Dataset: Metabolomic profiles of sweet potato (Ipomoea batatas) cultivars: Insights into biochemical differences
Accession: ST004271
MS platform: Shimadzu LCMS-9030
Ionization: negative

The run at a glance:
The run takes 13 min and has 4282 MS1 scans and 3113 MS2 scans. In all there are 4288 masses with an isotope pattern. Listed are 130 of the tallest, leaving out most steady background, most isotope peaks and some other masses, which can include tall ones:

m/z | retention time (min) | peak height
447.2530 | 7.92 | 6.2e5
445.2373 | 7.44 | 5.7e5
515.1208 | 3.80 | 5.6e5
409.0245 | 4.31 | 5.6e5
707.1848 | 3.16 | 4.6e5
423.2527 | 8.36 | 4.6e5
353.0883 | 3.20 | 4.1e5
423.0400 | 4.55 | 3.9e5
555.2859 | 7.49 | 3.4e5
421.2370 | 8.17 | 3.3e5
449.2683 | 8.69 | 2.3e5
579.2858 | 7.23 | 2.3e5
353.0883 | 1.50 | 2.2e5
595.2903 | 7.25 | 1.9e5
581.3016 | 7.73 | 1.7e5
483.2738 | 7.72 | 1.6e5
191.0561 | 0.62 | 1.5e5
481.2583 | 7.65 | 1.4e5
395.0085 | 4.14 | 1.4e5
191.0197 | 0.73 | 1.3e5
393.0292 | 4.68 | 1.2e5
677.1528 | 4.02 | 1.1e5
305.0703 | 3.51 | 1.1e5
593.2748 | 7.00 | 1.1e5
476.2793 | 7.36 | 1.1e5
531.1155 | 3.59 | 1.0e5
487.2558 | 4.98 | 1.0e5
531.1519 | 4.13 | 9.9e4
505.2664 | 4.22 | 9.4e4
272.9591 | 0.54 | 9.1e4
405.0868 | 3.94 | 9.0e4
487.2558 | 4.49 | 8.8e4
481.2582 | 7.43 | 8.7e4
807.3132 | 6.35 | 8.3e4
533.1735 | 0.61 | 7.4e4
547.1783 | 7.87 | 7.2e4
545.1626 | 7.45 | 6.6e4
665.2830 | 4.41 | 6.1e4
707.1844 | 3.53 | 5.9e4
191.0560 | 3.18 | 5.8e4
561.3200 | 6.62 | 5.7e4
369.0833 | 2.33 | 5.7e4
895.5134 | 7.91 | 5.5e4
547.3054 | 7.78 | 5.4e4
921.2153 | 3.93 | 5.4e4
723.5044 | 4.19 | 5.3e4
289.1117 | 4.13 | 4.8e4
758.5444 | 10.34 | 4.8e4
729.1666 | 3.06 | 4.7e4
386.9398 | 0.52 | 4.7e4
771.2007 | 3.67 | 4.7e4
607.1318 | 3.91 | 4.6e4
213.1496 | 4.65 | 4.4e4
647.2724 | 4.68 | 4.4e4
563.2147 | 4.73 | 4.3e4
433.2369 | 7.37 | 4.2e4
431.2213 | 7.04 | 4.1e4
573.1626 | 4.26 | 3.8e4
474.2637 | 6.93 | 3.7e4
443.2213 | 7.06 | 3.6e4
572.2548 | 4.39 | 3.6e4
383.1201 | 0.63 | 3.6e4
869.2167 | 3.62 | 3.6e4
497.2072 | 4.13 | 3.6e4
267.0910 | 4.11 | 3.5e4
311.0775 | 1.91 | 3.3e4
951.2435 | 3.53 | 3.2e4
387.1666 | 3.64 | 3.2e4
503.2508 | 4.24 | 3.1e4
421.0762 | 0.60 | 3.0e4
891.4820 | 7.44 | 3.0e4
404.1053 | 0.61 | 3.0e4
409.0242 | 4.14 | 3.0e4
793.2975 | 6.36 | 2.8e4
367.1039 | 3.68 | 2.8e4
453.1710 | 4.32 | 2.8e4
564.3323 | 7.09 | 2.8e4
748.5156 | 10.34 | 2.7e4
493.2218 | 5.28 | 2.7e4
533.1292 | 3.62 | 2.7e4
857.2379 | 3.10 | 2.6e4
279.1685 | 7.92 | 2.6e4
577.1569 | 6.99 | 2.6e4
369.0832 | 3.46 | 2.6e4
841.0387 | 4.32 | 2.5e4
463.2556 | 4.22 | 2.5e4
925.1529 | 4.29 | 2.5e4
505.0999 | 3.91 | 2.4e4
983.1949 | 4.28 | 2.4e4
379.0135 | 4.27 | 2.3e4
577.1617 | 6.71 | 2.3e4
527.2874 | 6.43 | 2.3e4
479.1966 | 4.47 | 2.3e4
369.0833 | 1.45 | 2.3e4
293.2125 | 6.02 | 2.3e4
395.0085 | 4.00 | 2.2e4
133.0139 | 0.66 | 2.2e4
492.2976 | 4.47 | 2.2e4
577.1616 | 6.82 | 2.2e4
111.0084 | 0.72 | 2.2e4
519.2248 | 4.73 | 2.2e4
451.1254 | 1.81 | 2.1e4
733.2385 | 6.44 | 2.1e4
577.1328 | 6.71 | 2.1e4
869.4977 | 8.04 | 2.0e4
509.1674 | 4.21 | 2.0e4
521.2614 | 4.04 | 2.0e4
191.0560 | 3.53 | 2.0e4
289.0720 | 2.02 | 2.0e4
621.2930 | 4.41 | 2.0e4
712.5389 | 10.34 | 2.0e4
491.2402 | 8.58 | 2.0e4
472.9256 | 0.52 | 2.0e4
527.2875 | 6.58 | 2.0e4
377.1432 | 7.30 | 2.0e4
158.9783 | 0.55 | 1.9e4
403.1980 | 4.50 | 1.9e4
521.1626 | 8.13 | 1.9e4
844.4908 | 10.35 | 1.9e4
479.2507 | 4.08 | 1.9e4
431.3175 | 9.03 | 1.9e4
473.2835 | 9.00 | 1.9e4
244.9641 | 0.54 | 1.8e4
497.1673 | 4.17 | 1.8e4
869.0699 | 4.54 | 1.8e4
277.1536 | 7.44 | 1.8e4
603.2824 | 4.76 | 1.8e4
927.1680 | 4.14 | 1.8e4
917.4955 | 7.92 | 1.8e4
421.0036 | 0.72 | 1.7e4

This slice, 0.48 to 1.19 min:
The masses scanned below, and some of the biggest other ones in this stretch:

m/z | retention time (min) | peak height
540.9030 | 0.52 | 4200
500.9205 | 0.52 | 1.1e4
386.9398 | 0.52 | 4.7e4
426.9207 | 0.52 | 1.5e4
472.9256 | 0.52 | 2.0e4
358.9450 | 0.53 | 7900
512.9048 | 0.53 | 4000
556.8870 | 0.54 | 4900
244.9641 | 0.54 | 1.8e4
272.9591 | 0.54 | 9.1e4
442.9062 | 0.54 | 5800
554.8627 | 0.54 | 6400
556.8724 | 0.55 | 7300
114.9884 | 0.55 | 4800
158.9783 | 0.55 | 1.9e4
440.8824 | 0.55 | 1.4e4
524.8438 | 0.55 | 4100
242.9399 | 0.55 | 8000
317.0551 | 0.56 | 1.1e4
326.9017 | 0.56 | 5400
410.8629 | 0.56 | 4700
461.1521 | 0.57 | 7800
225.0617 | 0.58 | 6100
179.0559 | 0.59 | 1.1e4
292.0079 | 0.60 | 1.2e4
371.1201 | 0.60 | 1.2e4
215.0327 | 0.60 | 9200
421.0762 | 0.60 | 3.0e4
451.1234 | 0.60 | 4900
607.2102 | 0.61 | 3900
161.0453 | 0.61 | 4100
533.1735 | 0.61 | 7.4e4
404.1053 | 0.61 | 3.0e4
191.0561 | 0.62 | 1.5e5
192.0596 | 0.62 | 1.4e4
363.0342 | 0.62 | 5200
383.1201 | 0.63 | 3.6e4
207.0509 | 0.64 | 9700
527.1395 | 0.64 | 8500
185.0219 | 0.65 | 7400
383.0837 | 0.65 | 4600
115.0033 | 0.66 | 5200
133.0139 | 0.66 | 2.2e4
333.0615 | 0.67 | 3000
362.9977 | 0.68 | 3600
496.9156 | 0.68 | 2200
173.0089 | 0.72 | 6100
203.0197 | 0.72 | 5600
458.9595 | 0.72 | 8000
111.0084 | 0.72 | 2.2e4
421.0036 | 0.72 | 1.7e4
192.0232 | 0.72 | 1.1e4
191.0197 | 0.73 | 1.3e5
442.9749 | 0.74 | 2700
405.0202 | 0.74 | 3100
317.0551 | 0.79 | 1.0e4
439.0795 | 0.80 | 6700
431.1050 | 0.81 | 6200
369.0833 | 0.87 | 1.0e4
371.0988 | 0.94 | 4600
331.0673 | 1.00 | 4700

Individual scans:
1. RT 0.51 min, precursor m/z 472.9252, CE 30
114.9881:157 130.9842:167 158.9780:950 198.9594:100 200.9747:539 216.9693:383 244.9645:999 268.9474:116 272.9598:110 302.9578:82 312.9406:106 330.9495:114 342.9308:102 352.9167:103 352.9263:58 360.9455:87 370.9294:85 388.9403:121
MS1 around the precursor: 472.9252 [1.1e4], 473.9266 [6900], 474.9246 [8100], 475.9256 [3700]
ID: Likely inorganic or metal-containing ion.

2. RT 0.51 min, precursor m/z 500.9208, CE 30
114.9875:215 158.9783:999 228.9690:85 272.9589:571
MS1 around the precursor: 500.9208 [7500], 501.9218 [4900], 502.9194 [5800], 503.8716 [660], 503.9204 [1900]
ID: Likely inorganic or metal-containing ion.

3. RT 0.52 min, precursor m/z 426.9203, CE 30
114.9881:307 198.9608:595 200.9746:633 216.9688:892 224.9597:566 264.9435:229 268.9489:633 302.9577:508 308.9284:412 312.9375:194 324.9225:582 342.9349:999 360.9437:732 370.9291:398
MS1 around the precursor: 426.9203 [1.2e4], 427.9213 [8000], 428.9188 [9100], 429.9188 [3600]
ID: Likely inorganic or metal-containing ion.

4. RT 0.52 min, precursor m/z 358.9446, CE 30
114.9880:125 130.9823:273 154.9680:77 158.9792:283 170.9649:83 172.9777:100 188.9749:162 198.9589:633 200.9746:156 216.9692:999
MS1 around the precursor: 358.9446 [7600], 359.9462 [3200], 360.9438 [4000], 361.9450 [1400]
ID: Likely inorganic or metal-containing ion.

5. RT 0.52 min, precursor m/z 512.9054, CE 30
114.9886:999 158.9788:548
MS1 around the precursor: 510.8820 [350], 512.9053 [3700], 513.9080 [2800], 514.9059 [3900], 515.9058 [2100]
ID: Likely inorganic or metal-containing ion. A better scan would help confirm this.

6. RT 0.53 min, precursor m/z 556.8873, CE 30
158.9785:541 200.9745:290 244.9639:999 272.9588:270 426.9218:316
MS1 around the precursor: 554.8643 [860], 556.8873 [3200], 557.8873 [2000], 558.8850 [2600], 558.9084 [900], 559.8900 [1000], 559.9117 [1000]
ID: Likely inorganic or metal-containing ion.

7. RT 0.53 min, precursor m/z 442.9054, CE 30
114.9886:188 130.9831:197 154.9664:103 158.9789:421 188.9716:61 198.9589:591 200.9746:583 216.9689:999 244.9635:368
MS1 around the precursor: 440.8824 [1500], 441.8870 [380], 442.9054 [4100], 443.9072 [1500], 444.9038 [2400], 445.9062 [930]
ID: Likely inorganic or metal-containing ion.

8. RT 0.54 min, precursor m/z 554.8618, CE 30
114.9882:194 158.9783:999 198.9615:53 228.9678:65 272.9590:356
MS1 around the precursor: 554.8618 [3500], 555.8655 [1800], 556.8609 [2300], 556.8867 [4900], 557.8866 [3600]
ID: Likely inorganic or metal-containing ion.

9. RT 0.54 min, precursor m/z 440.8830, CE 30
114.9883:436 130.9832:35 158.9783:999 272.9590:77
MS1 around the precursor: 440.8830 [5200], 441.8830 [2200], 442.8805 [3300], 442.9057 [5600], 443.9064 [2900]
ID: Likely inorganic or metal-containing ion. A better scan would help confirm this.

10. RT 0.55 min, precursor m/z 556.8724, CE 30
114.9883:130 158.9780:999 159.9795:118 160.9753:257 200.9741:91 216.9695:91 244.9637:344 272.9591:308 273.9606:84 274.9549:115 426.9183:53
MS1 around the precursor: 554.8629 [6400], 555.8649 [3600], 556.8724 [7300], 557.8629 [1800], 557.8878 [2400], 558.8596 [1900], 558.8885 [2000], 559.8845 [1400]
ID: Likely inorganic or metal-containing ion.

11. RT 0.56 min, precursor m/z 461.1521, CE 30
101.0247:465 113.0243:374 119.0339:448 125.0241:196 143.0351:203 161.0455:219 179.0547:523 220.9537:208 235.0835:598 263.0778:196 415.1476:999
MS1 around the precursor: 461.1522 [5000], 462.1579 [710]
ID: Ion formula probably C16H29O15-. A better scan would help confirm this.

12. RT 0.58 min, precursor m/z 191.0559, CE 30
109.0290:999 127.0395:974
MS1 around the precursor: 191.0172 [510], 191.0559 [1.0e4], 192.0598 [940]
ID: Likely formula C6H10O4 ([M+HCOO]-, ion C7H11O6-).
Structure candidates for C6H10O4 [M+HCOO]-, most likely first:
Conduritol, OC1C=CC(O)C(O)C1O, p=0.37
none of these, p=0.63
Peaks:
127.0395 C6H7O3- (loss of CH2O2 + H2O)
109.0290 C6H5O2-

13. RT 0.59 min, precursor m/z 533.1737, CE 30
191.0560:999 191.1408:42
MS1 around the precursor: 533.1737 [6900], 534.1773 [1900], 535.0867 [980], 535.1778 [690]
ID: Ion formula probably C19H33O17-. A better scan would help confirm this.
Peaks:
191.0560 C7H11O6-

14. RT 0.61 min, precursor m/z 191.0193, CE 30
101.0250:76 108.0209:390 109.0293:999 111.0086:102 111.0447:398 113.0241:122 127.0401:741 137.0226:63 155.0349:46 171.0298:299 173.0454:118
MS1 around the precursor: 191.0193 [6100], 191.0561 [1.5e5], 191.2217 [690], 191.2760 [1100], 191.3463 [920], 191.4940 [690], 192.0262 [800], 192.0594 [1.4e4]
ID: Ion formula probably C6H7O7-. The spectrum may be mixed.

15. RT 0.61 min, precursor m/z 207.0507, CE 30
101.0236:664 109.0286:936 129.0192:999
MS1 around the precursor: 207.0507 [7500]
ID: The ion is C7H11O7-.
Peaks:
129.0192 C5H5O4- (loss of C2H6O3)
109.0286 C6H5O2-
101.0236 C4H5O3-

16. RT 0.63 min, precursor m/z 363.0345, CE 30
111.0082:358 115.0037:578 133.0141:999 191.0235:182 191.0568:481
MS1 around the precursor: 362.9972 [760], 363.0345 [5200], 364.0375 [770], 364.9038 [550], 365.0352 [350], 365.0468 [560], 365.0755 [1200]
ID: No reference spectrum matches. Formula: undetermined. Small ions: 115.0037 C4H3O4-, 111.0082 C5H3O3-.

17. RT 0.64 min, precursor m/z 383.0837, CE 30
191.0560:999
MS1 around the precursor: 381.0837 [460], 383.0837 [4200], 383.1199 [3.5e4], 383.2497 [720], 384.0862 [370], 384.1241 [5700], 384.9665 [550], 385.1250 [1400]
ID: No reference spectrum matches. Formula candidates: C13H19O13- 0.93. The spectrum may be mixed.

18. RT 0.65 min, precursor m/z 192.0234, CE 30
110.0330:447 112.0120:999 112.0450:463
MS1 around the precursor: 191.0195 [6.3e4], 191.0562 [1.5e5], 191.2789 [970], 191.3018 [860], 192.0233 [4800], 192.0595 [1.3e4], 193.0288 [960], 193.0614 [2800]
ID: The ion is C6H7O7-. What was isolated is the M+1 isotope of that ion. The spectrum may be mixed.

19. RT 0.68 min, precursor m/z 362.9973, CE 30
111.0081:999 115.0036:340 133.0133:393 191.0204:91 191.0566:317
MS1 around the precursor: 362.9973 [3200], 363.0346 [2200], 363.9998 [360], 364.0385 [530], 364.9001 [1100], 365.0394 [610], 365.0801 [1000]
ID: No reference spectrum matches. Formula: undetermined. Small ions: 115.0036 C4H3O4-, 111.0081 C5H3O3-.

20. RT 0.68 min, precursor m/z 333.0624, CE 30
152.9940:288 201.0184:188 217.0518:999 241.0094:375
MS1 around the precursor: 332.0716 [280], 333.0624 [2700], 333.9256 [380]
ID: Ion formula probably C16H13O8-. A better scan would help confirm this.

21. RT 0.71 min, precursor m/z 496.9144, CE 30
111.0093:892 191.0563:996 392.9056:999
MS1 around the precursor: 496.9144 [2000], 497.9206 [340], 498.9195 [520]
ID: Likely inorganic or metal-containing ion. A better scan would help confirm this.

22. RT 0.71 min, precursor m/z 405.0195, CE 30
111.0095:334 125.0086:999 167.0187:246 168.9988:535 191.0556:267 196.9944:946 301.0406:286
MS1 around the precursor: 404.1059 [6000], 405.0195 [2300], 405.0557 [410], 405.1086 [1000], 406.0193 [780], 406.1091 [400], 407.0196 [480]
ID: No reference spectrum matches. Formula: undetermined.

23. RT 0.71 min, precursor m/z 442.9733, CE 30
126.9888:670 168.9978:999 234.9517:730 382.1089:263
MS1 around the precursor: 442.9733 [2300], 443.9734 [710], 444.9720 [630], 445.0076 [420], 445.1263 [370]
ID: Likely inorganic or metal-containing ion. A better scan would help confirm this.

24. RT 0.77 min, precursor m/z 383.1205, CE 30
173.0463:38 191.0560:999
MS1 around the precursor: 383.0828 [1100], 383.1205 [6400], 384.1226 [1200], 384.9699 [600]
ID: The ion is C14H23O12-.
Peaks:
191.0560 C7H11O6-

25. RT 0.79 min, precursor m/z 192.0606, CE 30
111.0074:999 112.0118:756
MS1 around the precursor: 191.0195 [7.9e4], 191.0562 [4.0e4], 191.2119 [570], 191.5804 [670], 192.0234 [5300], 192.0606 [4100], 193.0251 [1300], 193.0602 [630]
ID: Ion formula probably C7H11O6-. What was isolated is the M+1 isotope of that ion. The spectrum may be mixed.

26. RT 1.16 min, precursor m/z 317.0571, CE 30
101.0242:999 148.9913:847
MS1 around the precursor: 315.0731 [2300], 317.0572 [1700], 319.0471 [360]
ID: Likely formula C9H18O10S ([M-H]-, ion C9H17O10S-). A better scan would help confirm this.
Structure candidates for C9H18O10S [M-H]-, most likely first:
O=S(=O)(O)CC1OC(OCC(O)CO)C(O)C(O)C1O, p=0.39
O=S(=O)(O)CC1OC(OC(CO)CO)C(O)C(O)C1O, p=0.04
O=S(=O)(O)CC1OC(C(O)C(O)CO)C(O)C(O)C1O, p=0.03
none of these, p=0.54
Peaks:
148.9913 C4H5O4S-
101.0242 C4H5O3-

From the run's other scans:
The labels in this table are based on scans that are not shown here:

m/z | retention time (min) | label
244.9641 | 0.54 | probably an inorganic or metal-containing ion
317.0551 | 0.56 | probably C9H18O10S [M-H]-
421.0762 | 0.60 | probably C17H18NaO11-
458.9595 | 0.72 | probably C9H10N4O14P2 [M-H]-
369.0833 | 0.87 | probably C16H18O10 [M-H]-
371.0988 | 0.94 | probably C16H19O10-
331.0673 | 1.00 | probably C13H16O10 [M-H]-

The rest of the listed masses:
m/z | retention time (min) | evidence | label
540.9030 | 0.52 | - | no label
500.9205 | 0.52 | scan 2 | probably an inorganic or metal-containing ion
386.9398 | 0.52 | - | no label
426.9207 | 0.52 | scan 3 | probably an inorganic or metal-containing ion
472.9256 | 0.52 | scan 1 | probably an inorganic or metal-containing ion
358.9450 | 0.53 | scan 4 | probably an inorganic or metal-containing ion
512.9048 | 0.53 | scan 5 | probably an inorganic or metal-containing ion
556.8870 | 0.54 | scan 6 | probably an inorganic or metal-containing ion
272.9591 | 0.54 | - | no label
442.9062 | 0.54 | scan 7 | probably an inorganic or metal-containing ion
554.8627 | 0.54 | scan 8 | probably an inorganic or metal-containing ion
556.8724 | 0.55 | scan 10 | probably an inorganic or metal-containing ion
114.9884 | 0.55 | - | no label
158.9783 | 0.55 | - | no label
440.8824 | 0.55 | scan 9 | probably an inorganic or metal-containing ion
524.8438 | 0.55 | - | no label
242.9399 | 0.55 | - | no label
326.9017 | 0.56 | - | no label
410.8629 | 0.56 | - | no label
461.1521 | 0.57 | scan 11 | tentatively C16H29O15-
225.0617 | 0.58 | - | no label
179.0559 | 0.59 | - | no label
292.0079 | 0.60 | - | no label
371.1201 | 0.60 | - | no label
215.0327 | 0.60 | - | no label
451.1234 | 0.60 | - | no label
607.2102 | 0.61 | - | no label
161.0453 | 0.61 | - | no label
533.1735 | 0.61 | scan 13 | tentatively C19H33O17-
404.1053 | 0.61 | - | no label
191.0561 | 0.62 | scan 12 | probably C6H10O4 [M+HCOO]-
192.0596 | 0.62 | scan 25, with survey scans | probably an isotope peak of 191.0561
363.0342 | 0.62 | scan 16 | no label
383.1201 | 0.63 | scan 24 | C14H23O12-
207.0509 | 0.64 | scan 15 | C7H11O7-
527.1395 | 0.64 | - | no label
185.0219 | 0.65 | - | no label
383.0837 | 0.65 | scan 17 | no label
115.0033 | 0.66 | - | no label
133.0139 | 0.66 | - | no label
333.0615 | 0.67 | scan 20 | tentatively C16H13O8-
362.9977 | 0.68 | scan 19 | no label
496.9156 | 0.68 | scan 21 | probably an inorganic or metal-containing ion
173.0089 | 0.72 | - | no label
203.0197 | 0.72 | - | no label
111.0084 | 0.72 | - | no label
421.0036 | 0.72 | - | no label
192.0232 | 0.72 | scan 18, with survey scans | probably an isotope peak of 191.0197
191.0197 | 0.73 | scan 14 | tentatively C6H7O7- (the spectrum may be mixed)
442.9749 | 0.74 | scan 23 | probably an inorganic or metal-containing ion
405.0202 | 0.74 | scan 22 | no label
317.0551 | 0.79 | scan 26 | probably C9H18O10S [M-H]-
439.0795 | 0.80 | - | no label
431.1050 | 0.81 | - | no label